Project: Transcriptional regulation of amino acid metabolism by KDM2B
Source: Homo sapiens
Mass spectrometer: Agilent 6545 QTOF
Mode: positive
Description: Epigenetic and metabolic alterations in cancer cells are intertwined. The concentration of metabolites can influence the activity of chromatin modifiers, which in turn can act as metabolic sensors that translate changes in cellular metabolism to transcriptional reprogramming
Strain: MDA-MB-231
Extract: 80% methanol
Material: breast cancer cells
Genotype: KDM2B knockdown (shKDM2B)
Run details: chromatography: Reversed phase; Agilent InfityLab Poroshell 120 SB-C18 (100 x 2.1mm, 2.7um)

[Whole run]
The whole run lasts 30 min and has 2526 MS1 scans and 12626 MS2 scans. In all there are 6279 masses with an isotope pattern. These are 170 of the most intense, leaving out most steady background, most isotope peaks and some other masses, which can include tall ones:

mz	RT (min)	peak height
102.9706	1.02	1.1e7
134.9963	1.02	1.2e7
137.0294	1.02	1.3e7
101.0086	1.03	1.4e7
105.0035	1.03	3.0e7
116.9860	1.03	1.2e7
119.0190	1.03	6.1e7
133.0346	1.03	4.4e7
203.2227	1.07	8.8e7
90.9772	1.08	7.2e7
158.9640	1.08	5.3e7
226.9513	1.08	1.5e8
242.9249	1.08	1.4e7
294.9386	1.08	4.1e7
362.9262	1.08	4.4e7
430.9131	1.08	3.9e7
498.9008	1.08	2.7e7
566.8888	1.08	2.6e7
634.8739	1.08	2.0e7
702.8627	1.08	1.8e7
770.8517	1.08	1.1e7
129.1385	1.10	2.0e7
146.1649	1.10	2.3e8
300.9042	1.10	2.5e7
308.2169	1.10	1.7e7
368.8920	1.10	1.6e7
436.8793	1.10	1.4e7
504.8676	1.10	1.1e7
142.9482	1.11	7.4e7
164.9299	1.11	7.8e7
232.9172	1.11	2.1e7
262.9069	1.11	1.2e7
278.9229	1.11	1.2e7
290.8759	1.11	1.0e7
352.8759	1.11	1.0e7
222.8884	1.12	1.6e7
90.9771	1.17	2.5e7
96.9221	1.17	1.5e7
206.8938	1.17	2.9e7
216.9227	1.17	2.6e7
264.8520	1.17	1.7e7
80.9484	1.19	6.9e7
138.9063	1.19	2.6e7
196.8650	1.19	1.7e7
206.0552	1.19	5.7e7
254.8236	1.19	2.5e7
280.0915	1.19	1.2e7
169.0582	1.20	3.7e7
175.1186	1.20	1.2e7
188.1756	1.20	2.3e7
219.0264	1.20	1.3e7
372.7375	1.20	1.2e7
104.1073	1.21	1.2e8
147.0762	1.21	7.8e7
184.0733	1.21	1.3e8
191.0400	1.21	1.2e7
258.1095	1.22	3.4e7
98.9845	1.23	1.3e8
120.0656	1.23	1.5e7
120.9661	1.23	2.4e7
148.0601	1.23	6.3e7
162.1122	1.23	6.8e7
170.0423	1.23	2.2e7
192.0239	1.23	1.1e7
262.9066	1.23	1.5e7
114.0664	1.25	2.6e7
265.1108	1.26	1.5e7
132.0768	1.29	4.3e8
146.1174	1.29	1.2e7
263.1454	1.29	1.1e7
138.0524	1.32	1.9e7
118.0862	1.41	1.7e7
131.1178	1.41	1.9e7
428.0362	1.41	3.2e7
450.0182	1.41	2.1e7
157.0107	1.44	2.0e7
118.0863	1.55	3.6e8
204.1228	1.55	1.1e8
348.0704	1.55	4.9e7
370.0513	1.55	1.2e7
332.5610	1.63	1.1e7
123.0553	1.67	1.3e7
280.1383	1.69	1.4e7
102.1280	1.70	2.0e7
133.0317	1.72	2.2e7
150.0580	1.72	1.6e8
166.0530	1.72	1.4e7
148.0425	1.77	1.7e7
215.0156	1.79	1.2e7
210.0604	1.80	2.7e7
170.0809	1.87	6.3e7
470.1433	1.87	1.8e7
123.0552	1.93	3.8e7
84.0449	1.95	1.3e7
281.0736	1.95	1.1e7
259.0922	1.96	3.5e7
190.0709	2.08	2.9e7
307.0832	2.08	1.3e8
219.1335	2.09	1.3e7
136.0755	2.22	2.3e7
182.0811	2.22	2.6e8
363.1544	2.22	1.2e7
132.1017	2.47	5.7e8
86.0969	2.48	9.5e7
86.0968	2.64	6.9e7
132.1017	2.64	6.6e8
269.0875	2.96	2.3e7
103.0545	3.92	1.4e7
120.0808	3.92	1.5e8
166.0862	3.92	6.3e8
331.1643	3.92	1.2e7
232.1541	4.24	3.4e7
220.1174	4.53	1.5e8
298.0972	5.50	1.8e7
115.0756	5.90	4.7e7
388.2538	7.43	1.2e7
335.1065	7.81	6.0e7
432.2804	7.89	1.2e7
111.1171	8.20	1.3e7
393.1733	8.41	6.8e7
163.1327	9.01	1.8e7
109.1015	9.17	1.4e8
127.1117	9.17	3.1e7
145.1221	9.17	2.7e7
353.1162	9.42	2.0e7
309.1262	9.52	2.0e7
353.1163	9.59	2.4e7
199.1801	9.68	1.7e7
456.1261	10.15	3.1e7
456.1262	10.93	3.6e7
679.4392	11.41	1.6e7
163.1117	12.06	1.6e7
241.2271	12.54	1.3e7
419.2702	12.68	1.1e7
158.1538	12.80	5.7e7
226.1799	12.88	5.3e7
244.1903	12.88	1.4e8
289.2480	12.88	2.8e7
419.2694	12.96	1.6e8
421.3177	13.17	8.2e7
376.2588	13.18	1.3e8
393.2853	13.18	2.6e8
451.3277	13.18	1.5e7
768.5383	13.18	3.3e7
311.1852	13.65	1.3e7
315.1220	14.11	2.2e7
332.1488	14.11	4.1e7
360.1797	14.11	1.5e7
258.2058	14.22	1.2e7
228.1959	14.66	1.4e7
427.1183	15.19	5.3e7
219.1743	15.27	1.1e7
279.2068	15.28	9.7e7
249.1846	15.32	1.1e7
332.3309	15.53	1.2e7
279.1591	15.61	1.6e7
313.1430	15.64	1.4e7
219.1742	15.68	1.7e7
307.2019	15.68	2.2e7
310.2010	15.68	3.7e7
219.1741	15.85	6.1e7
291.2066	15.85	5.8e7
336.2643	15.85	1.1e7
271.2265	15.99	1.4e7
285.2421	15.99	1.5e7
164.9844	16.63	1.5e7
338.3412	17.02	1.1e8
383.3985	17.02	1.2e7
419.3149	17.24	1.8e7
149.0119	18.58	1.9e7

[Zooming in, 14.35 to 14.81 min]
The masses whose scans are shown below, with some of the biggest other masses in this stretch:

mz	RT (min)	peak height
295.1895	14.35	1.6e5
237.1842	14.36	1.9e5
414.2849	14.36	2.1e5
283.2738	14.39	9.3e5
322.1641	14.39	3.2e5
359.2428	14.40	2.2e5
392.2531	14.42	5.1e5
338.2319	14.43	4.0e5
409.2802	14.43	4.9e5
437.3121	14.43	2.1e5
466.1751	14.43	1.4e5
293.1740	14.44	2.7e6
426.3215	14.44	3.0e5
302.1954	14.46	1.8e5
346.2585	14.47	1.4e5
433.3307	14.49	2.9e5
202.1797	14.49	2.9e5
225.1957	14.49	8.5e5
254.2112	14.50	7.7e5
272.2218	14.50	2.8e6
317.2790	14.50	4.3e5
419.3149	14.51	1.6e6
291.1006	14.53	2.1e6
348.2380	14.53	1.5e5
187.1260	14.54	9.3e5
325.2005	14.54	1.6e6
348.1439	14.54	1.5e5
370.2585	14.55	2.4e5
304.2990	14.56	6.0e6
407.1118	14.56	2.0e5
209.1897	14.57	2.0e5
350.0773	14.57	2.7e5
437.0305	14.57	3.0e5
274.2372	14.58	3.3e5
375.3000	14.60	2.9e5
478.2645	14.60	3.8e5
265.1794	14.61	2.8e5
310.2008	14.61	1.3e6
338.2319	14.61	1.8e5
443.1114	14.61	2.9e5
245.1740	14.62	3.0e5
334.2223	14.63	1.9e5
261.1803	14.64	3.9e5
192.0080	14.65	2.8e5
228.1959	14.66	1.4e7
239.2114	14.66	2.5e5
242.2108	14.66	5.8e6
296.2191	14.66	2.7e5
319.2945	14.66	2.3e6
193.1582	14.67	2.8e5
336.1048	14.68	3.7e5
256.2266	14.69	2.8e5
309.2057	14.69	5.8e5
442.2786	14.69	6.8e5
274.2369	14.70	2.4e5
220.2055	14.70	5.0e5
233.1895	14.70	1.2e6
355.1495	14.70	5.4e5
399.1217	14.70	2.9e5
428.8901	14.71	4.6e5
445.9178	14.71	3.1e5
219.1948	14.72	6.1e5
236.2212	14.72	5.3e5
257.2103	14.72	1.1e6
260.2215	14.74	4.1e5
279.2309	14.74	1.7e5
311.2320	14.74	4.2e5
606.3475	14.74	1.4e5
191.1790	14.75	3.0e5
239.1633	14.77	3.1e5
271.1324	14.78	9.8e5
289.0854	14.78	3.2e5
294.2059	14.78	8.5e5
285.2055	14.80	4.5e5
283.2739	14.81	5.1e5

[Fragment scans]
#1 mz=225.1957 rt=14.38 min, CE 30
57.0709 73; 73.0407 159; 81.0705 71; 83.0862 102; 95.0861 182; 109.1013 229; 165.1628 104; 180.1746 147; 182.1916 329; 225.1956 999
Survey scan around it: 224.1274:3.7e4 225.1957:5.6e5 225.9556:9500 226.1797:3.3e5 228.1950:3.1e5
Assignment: Best ion formula, uncertain: C13H25N2O+. This spectrum alone may not be enough to confirm it. Confidence 0.83.
Assigned peaks: 57.0709 C4H9+ | 73.0407 C2H5N2O+ | 81.0705 C6H9+ | 83.0862 C6H11+ | 95.0861 C7H11+ | 109.1013 C8H13+ | 180.1746 C12H22N+ (CH3NO lost) | 182.1916 C12H24N+ (HNCO lost) | 225.1956 precursor

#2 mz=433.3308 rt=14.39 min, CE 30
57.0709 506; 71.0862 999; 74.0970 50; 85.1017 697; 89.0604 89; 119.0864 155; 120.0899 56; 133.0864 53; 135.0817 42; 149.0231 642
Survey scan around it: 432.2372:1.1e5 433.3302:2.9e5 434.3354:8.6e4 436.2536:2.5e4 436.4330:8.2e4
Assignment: C27H45O4+; most likely C27H44O4 as [M+H]+. No structure assigned. Confidence 0.90.
Possible structures for C27H44O4 [M+H]+ (probability): CC(C)CCCCCCCOC(=O)c1ccccc1C(=O)OCCCCCCC(C)C 0.14 | 2-O-decyl 1-O-nonyl benzene-1,2-dicarboxylate, CCCCCCCCCCOC(=O)c1ccccc1C(=O)OCCCCCCCCC 0.09 | not listed 0.77
Assigned peaks: 57.0709 C4H9+ | 71.0862 C5H11+ | 85.1017 C6H13+ | 119.0864 C9H11+ | 135.0817 C9H11O+ | 149.0231 C8H5O3+

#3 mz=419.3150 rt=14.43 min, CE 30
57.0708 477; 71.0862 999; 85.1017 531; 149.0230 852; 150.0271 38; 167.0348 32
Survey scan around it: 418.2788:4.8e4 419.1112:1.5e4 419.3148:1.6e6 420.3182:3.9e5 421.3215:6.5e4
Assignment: Small ions: 85.1017 C6H13+, 71.0862 C5H11+.

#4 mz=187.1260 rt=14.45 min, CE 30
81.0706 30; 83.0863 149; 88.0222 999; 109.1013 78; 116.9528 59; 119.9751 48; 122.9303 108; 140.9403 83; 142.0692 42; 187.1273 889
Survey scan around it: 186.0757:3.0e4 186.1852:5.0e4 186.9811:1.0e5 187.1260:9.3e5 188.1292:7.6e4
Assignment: [M+H]+ of C9H18N2S; best candidate, uncertain: 3-cyclohexyl-1,1-dimethylthiourea, CN(C)C(=S)NC1CCCCC1. Confidence 0.62.
Possible structures for C9H18N2S [M+H]+ (probability): 3-cyclohexyl-1,1-dimethylthiourea, CN(C)C(=S)NC1CCCCC1 0.62 | not listed 0.38
Assigned peaks: 83.0863 C6H11+ | 88.0222 C3H6NS+ (C6H13N lost) | 109.1013 C8H13+ (CH6N2S lost) | 142.0692 C7H12NS+ (C2H7N lost) | 187.1273 precursor

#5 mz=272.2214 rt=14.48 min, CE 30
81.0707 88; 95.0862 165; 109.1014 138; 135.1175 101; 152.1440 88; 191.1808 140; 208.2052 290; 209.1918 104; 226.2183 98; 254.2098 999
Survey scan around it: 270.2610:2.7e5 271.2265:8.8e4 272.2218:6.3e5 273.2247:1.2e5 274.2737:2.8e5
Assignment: Composition C15H30NO3+; not identified further.

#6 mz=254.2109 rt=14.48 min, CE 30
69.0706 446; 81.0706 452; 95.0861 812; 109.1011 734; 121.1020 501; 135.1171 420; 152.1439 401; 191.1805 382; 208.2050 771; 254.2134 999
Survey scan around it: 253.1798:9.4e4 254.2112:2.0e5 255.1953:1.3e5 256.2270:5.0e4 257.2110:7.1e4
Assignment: Composition C15H28NO2+; not identified further. Confidence 0.99.
Assigned peaks: 69.0706 C5H9+ | 81.0706 C6H9+ | 95.0861 C7H11+ | 109.1011 C8H13+ | 121.1020 C9H13+ | 135.1171 C10H15+ | 152.1439 C10H18N+ | 191.1805 C14H23+ (CH5NO2 lost) | 254.2134 precursor

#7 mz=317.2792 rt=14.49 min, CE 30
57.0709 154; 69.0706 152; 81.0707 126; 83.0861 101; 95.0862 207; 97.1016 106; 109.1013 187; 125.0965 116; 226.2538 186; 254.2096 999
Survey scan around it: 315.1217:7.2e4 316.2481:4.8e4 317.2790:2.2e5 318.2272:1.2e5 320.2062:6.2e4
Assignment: Small ions: 109.1013 C8H13+, 97.1016 C7H13+, 95.0862 C7H11+, 83.0861 C6H11+, 81.0707 C6H9+, 69.0706 C5H9+.

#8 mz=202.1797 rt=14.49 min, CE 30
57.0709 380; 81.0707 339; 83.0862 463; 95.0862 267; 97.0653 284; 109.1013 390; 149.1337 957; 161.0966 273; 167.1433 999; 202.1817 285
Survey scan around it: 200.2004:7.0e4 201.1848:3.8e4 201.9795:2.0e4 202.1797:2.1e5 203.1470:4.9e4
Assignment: C11H24NO2+; most likely C11H20O2 as [M+NH4]+. No structure assigned. Confidence 0.95.
Possible structures for C11H20O2 [M+NH4]+ (probability): CCCCCCC1(C)CCC(=O)O1 0.08 | gamma-Undecalactone, CCCCCCCC1CCC(=O)O1 0.06 | 5-Hexyl-4-methyldihydrofuran-2(3H)-one, CCCCCCC1OC(=O)CC1C 0.04 | not listed 0.82
Assigned peaks: 57.0709 C4H9+ | 81.0707 C6H9+ | 83.0862 C6H11+ | 95.0862 C7H11+ | 97.0653 C6H9O+ | 109.1013 C8H13+ | 149.1337 C11H17+ (2 H2O + NH3 lost) | 167.1433 C11H19O+ (H2O + NH3 lost) | 202.1817 precursor

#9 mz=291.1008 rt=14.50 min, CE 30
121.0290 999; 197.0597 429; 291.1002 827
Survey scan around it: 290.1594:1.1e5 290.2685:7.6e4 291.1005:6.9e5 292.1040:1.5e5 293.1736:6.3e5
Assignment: Tentative formulas, best first: C11H19N2O5S+, score 0.43.

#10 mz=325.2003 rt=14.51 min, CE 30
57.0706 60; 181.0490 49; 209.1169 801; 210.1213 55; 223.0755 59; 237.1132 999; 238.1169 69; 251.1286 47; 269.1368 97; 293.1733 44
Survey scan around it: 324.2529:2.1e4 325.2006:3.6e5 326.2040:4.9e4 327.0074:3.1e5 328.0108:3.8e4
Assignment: C18H29O5+; most likely C18H28O5 as [M+H]+. No structure assigned. A better scan would help confirm this. Confidence 0.71.
Assigned peaks: 57.0706 C4H9+ | 237.1132 C13H17O4+ (C5H12O lost) | 251.1286 C14H19O4+ (C4H10O lost)

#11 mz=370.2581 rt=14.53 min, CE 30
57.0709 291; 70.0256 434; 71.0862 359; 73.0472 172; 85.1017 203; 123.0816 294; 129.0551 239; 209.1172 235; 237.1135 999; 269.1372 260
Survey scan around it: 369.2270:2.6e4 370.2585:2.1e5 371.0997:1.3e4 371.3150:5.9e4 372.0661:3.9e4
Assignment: Best ion formula, uncertain: C20H36NO5+. Confidence 0.63.
Assigned peaks: 57.0709 C4H9+ | 71.0862 C5H11+ | 85.1017 C6H13+ | 123.0816 C8H11O+ | 129.0551 C6H9O3+ | 209.1172 C12H17O3+

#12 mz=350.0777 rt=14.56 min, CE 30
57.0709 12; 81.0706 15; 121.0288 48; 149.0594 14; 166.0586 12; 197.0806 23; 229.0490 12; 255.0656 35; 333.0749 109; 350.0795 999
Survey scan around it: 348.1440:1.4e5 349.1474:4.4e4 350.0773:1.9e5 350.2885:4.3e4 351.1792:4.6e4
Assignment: Small ions: 81.0706 C6H9+.

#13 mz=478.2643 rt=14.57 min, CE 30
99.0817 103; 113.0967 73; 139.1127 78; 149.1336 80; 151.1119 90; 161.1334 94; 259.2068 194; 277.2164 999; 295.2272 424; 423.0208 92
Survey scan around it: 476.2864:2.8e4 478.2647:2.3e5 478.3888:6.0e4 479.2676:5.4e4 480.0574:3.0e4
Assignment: Tentative formulas, best first: C22H40NO10+, score 0.77. Top candidate: [M+NH4]+ of C22H36O10. If C22H40NO10+: assigned ions: 295.2272 C18H31O3+, 277.2164 C18H29O2+, 259.2068 C18H27O+, 161.1334 C12H17+, 151.1119 C10H15O+, 149.1336 C11H17+, 139.1127 C9H15O+, 113.0967 C7H13O+, 99.0817 C6H11O+.

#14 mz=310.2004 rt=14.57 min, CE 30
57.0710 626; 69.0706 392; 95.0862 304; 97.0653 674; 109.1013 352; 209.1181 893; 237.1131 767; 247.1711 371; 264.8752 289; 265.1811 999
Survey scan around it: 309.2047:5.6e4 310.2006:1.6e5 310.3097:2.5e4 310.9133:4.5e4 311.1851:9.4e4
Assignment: C17H28NO4+; most likely C17H24O4 as [M+NH4]+. No structure assigned. Confidence 0.89.
Assigned peaks: 57.0710 C4H9+ | 69.0706 C5H9+ | 95.0862 C7H11+ | 97.0653 C6H9O+ | 109.1013 C8H13+ | 209.1181 C12H17O3+ | 237.1131 C13H17O4+ (C4H11N lost) | 247.1711 C16H23O2+ (CH5NO2 lost) | 265.1811 C16H25O3+ (CH3NO lost)

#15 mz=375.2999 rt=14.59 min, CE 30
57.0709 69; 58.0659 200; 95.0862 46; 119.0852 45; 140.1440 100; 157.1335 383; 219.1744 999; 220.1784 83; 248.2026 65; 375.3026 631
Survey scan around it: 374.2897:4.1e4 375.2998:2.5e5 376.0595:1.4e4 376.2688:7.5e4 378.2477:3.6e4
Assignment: Composition C23H39N2O2+; not identified further. Confidence 0.95.
Assigned peaks: 57.0709 C4H9+ | 58.0659 C3H8N+ | 95.0862 C7H11+ | 119.0852 C9H11+ | 140.1440 C9H18N+ | 157.1335 C8H17N2O+ | 219.1744 C15H23O+ | 248.2026 C16H26NO+ | 375.3026 precursor

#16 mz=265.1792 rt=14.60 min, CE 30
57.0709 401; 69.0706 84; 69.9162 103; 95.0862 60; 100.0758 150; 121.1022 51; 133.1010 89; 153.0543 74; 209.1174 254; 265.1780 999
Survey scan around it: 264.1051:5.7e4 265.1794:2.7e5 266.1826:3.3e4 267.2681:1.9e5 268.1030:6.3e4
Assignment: Precursor loses C4H8 to 209.1174. Small ions: 100.0758 C5H10NO+, 95.0862 C7H11+, 69.0706 C5H9+.

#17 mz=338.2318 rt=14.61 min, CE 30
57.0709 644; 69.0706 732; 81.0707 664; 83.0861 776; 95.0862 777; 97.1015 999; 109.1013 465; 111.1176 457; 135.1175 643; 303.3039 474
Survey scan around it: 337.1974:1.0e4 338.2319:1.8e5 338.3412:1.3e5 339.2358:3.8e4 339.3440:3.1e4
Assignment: Composition C19H32NO4+; not identified further. Confidence 0.99.
Assigned peaks: 57.0709 C4H9+ | 69.0706 C5H9+ | 81.0707 C6H9+ | 83.0861 C6H11+ | 95.0862 C7H11+ | 97.1015 C7H13+ | 109.1013 C8H13+ | 111.1176 C8H15+ | 135.1175 C10H15+

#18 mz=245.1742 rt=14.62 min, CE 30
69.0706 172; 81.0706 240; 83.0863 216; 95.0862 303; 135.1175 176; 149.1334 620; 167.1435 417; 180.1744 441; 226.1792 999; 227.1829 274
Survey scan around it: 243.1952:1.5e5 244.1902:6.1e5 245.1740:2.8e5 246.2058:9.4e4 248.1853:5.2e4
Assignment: C13H25O4+; most likely C13H24O4 as [M+H]+. No structure assigned. Confidence 0.95.
Possible structures for C13H24O4 [M+H]+ (probability): Brassylic acid, O=C(O)CCCCCCCCCCCC(=O)O 0.12 | 12-methoxy-12-oxododecanoic acid, COC(=O)CCCCCCCCCCC(=O)O 0.03 | not listed 0.85
Assigned peaks: 69.0706 C5H9+ | 81.0706 C6H9+ | 83.0863 C6H11+ | 95.0862 C7H11+ | 135.1175 C10H15+ | 149.1334 C11H17+ | 167.1435 C11H19O+ (C2H6O3 lost)

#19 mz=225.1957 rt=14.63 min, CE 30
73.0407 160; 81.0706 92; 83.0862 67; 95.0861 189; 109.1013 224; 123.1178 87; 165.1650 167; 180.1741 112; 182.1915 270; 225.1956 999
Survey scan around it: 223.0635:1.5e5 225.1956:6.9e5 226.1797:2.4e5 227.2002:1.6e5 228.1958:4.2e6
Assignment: Best ion formula, uncertain: C13H25N2O+. This spectrum alone may not be enough to confirm it. Confidence 0.83.
Assigned peaks: 73.0407 C2H5N2O+ | 81.0706 C6H9+ | 83.0862 C6H11+ | 95.0861 C7H11+ | 109.1013 C8H13+ | 123.1178 C9H15+ | 165.1650 C12H21+ (CH4N2O lost) | 182.1915 C12H24N+ (HNCO lost) | 225.1956 precursor

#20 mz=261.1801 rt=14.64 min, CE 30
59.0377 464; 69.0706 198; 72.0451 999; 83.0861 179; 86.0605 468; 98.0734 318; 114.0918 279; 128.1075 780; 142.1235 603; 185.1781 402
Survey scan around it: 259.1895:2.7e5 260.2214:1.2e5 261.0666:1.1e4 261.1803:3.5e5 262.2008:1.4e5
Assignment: C12H25N2O4+; most likely C12H24N2O4 as [M+H]+. No structure assigned. Confidence 0.88.
Assigned peaks: 69.0706 C5H9+ | 72.0451 C3H6NO+ | 83.0861 C6H11+ | 86.0605 C4H8NO+ | 114.0918 C6H12NO+ | 128.1075 C7H14NO+ | 142.1235 C8H16NO+

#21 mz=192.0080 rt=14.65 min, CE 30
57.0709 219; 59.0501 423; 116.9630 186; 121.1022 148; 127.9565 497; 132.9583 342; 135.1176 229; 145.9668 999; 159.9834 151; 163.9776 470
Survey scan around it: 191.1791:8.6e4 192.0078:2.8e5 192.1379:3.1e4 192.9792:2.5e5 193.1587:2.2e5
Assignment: Reads as inorganic or metal-containing ion. Confidence 0.80.

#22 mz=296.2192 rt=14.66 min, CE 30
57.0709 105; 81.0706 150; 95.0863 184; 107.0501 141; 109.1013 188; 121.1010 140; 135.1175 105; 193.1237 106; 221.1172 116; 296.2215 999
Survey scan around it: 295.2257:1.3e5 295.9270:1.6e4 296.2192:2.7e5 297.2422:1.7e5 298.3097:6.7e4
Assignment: Composition C15H31NNaO3+; not identified further. Another ion of the same compound would help confirm this. Confidence 0.93.
Assigned peaks: 57.0709 C4H9+ | 81.0706 C6H9+ | 95.0863 C7H11+ | 107.0501 C7H7O+ | 109.1013 C8H13+ | 121.1010 C9H13+ | 135.1175 C10H15+ | 296.2215 precursor

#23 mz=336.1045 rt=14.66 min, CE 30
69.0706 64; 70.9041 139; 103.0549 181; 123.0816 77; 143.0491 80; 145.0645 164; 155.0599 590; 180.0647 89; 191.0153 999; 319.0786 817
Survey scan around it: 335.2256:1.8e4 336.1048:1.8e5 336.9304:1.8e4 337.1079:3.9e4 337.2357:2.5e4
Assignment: C20H18NO2S+; most likely C20H14O2S as [M+NH4]+. No structure assigned.

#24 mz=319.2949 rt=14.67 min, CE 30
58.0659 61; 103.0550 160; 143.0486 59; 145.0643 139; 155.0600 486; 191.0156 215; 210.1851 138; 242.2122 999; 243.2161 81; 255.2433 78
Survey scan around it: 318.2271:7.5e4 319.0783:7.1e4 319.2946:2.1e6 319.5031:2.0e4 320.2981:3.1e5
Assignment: Small ions: 103.0550 C8H7+, 58.0659 C3H8N+.

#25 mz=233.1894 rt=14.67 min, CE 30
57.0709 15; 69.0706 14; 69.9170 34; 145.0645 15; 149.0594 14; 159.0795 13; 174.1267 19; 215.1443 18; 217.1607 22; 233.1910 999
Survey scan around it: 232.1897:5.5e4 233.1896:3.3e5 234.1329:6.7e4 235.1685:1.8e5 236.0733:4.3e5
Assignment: Best ion formula, uncertain: C16H25O+. A better scan would help confirm this.

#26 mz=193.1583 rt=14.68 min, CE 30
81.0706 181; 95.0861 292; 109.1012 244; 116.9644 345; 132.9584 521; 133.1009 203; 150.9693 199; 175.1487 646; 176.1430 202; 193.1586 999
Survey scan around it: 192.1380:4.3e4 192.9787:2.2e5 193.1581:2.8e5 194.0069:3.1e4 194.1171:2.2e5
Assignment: C13H21O+; most likely C13H20O as [M+H]+. No structure assigned. Confidence 0.97.
Assigned peaks: 81.0706 C6H9+ | 95.0861 C7H11+ (C6H10O lost) | 109.1012 C8H13+ (C5H8O lost) | 133.1009 C10H13+ (C3H8O lost) | 175.1487 C13H19+ (H2O lost) | 193.1586 precursor

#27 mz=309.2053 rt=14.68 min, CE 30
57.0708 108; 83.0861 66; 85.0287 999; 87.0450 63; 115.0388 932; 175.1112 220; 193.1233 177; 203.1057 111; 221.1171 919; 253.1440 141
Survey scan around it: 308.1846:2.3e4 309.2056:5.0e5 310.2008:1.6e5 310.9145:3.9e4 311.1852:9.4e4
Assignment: C18H29O4+; most likely C18H28O4 as [M+H]+. No structure assigned. Confidence 0.83.
Assigned peaks: 57.0708 C4H9+ | 83.0861 C6H11+ | 85.0287 C4H5O2+ | 87.0450 C4H7O2+ | 115.0388 C5H7O3+ | 193.1233 C12H17O2+ | 253.1440 C14H21O4+ (C4H8 lost)

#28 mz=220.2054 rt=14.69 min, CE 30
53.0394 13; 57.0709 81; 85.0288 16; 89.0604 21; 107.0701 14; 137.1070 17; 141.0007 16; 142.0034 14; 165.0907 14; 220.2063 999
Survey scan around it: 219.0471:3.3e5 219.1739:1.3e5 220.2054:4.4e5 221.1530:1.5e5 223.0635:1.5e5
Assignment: Composition C15H26N+; not identified further.

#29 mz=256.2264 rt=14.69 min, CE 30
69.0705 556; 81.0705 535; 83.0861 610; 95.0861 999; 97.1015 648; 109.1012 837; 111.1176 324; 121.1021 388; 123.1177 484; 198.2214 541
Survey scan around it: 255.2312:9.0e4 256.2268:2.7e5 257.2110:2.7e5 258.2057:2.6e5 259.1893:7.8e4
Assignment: Composition C15H30NO2+; not identified further. Confidence 1.00.
Assigned peaks: 69.0705 C5H9+ | 81.0705 C6H9+ | 83.0861 C6H11+ | 95.0861 C7H11+ | 97.1015 C7H13+ | 109.1012 C8H13+ | 111.1176 C8H15+ | 121.1021 C9H13+ | 123.1177 C9H15+ | 198.2214 C13H28N+ (C2H2O2 lost)

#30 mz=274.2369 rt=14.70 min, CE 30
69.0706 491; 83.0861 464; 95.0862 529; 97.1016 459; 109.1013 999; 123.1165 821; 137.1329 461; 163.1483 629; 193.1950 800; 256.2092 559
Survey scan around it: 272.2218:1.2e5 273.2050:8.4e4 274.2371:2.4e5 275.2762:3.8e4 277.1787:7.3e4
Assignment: Composition C15H32NO3+; not identified further. Confidence 0.95.
Assigned peaks: 69.0706 C5H9+ | 83.0861 C6H11+ | 95.0862 C7H11+ | 97.1016 C7H13+ | 109.1013 C8H13+ | 123.1165 C9H15+ | 137.1329 C10H17+ | 163.1483 C12H19+ | 193.1950 C14H25+

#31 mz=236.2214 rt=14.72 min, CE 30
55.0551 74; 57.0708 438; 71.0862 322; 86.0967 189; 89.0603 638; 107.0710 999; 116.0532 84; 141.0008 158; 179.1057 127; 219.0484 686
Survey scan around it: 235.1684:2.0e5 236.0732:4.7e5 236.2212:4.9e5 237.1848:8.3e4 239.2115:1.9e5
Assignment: C12H30NO3+; most likely C12H26O3 as [M+NH4]+. No structure assigned. Confidence 0.98. Class: Organooxygen compounds.
Assigned peaks: 55.0551 C4H7+ | 57.0708 C4H9+ | 71.0862 C5H11+ | 107.0710 C4H11O3+

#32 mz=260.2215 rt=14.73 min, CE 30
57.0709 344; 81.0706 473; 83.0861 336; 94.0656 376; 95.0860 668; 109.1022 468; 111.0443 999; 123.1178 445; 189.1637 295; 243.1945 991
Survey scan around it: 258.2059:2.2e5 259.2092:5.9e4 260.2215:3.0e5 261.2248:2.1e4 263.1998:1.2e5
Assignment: Composition C14H30NO3+; not identified further. Confidence 1.00.
Assigned peaks: 57.0709 C4H9+ | 81.0706 C6H9+ | 83.0861 C6H11+ | 95.0860 C7H11+ | 109.1022 C8H13+ | 111.0443 C6H7O2+ | 123.1178 C9H15+ | 189.1637 C14H21+

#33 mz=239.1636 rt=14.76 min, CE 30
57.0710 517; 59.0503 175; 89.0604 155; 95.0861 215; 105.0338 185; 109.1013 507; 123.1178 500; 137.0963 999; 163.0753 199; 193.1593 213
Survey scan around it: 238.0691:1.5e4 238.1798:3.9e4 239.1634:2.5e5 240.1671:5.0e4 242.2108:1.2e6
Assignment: C14H23O3+; most likely C14H22O3 as [M+H]+. No structure assigned. Confidence 0.91.
Assigned peaks: 57.0710 C4H9+ | 59.0503 C3H7O+ | 95.0861 C7H11+ | 105.0338 C7H5O+ | 109.1013 C8H13+ | 123.1178 C9H15+ | 137.0963 C9H13O+ | 193.1593 C13H21O+ (CH2O2 lost)

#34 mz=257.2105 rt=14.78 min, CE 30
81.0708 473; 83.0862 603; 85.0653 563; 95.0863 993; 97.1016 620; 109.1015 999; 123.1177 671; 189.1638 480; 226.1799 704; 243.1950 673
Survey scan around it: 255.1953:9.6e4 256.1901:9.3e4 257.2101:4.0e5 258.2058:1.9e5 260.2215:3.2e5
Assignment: C15H29O3+; most likely C15H28O3 as [M+H]+. No structure assigned. Confidence 0.97.
Possible structures for C15H28O3 [M+H]+ (probability): methyl 12-oxotetradecanoate, CCC(=O)CCCCCCCCCCC(=O)OC 0.15 | not listed 0.85
Assigned peaks: 81.0708 C6H9+ | 83.0862 C6H11+ | 85.0653 C5H9O+ | 95.0863 C7H11+ | 97.1016 C7H13+ | 109.1015 C8H13+ | 123.1177 C9H15+ | 189.1638 C14H21+

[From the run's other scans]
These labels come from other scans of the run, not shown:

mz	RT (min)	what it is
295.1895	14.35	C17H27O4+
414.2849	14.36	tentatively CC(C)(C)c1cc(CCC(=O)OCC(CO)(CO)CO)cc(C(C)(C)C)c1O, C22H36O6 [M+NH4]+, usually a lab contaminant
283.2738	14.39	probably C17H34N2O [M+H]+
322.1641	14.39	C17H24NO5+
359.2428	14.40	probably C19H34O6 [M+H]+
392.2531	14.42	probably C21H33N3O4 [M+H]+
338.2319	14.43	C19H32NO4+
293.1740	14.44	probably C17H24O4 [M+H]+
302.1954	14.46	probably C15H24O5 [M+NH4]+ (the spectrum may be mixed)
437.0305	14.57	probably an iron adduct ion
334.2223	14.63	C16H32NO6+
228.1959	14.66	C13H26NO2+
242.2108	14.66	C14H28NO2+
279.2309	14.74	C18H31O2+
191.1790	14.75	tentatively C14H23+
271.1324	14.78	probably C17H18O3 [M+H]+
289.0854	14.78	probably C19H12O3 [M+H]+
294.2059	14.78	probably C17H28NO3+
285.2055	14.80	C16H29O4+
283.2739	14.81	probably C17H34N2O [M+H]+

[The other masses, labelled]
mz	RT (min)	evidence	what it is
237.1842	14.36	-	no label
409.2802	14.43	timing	probably [M+NH4]+ of the molecule that gives 392.2531 (C21H33N3O4)
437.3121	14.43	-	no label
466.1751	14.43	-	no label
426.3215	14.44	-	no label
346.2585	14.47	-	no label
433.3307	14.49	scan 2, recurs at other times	probably C27H44O4 [M+H]+ (perhaps background, or a peak's tail)
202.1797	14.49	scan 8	probably C11H20O2 [M+NH4]+
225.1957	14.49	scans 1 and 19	tentatively C13H25N2O+
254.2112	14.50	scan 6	C15H28NO2+
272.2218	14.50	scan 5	probably C15H30NO3+
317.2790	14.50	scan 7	no label
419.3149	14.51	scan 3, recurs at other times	no label (perhaps background, or a peak's tail)
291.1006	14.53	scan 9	no label
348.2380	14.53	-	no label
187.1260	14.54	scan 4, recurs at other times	tentatively 3-cyclohexyl-1,1-dimethylthiourea, C9H18N2S [M+H]+ (perhaps background, or a peak's tail)
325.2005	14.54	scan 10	probably C18H28O5 [M+H]+
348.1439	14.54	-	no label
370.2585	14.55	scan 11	tentatively C20H36NO5+
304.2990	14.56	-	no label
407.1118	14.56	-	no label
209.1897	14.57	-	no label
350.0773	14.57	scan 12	no label
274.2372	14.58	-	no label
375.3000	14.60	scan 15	C23H39N2O2+
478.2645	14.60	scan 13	no label
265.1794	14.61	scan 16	no label
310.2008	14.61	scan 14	probably C17H24O4 [M+NH4]+
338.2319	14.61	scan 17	C19H32NO4+
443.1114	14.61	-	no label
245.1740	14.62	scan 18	probably C13H24O4 [M+H]+
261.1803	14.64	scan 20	probably C12H24N2O4 [M+H]+
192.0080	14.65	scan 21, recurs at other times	probably an inorganic or metal-containing ion (perhaps background, or a peak's tail)
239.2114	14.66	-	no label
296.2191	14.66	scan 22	probably C15H31NNaO3+
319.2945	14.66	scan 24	no label
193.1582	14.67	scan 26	probably C13H20O [M+H]+
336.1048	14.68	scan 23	probably C20H14O2S [M+NH4]+
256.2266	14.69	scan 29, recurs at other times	C15H30NO2+ (perhaps background, or a peak's tail)
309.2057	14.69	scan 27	probably C18H28O4 [M+H]+
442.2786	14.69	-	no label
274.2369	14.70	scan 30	C15H32NO3+
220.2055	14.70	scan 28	probably C15H26N+
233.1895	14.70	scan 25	tentatively C16H25O+
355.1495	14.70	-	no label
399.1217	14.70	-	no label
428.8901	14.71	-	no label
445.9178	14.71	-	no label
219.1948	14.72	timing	probably [M+H]+ of the molecule that gives 236.2212 (C12H26O3)
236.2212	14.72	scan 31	probably C12H26O3 [M+NH4]+
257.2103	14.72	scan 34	probably C15H28O3 [M+H]+
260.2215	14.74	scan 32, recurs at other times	C14H30NO3+ (perhaps background, or a peak's tail)
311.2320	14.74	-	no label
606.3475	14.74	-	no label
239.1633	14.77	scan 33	probably C14H22O3 [M+H]+

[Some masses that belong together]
- At 14.42 min, 2 masses probably come from one molecule, C21H33N3O4: 392.2531 [M+H]+ and 409.2802 [M+NH4]+.
- At 14.72 min, 2 masses probably come from one molecule, C12H26O3: 236.2212 [M+NH4]+ and 219.1948 [M+H]+.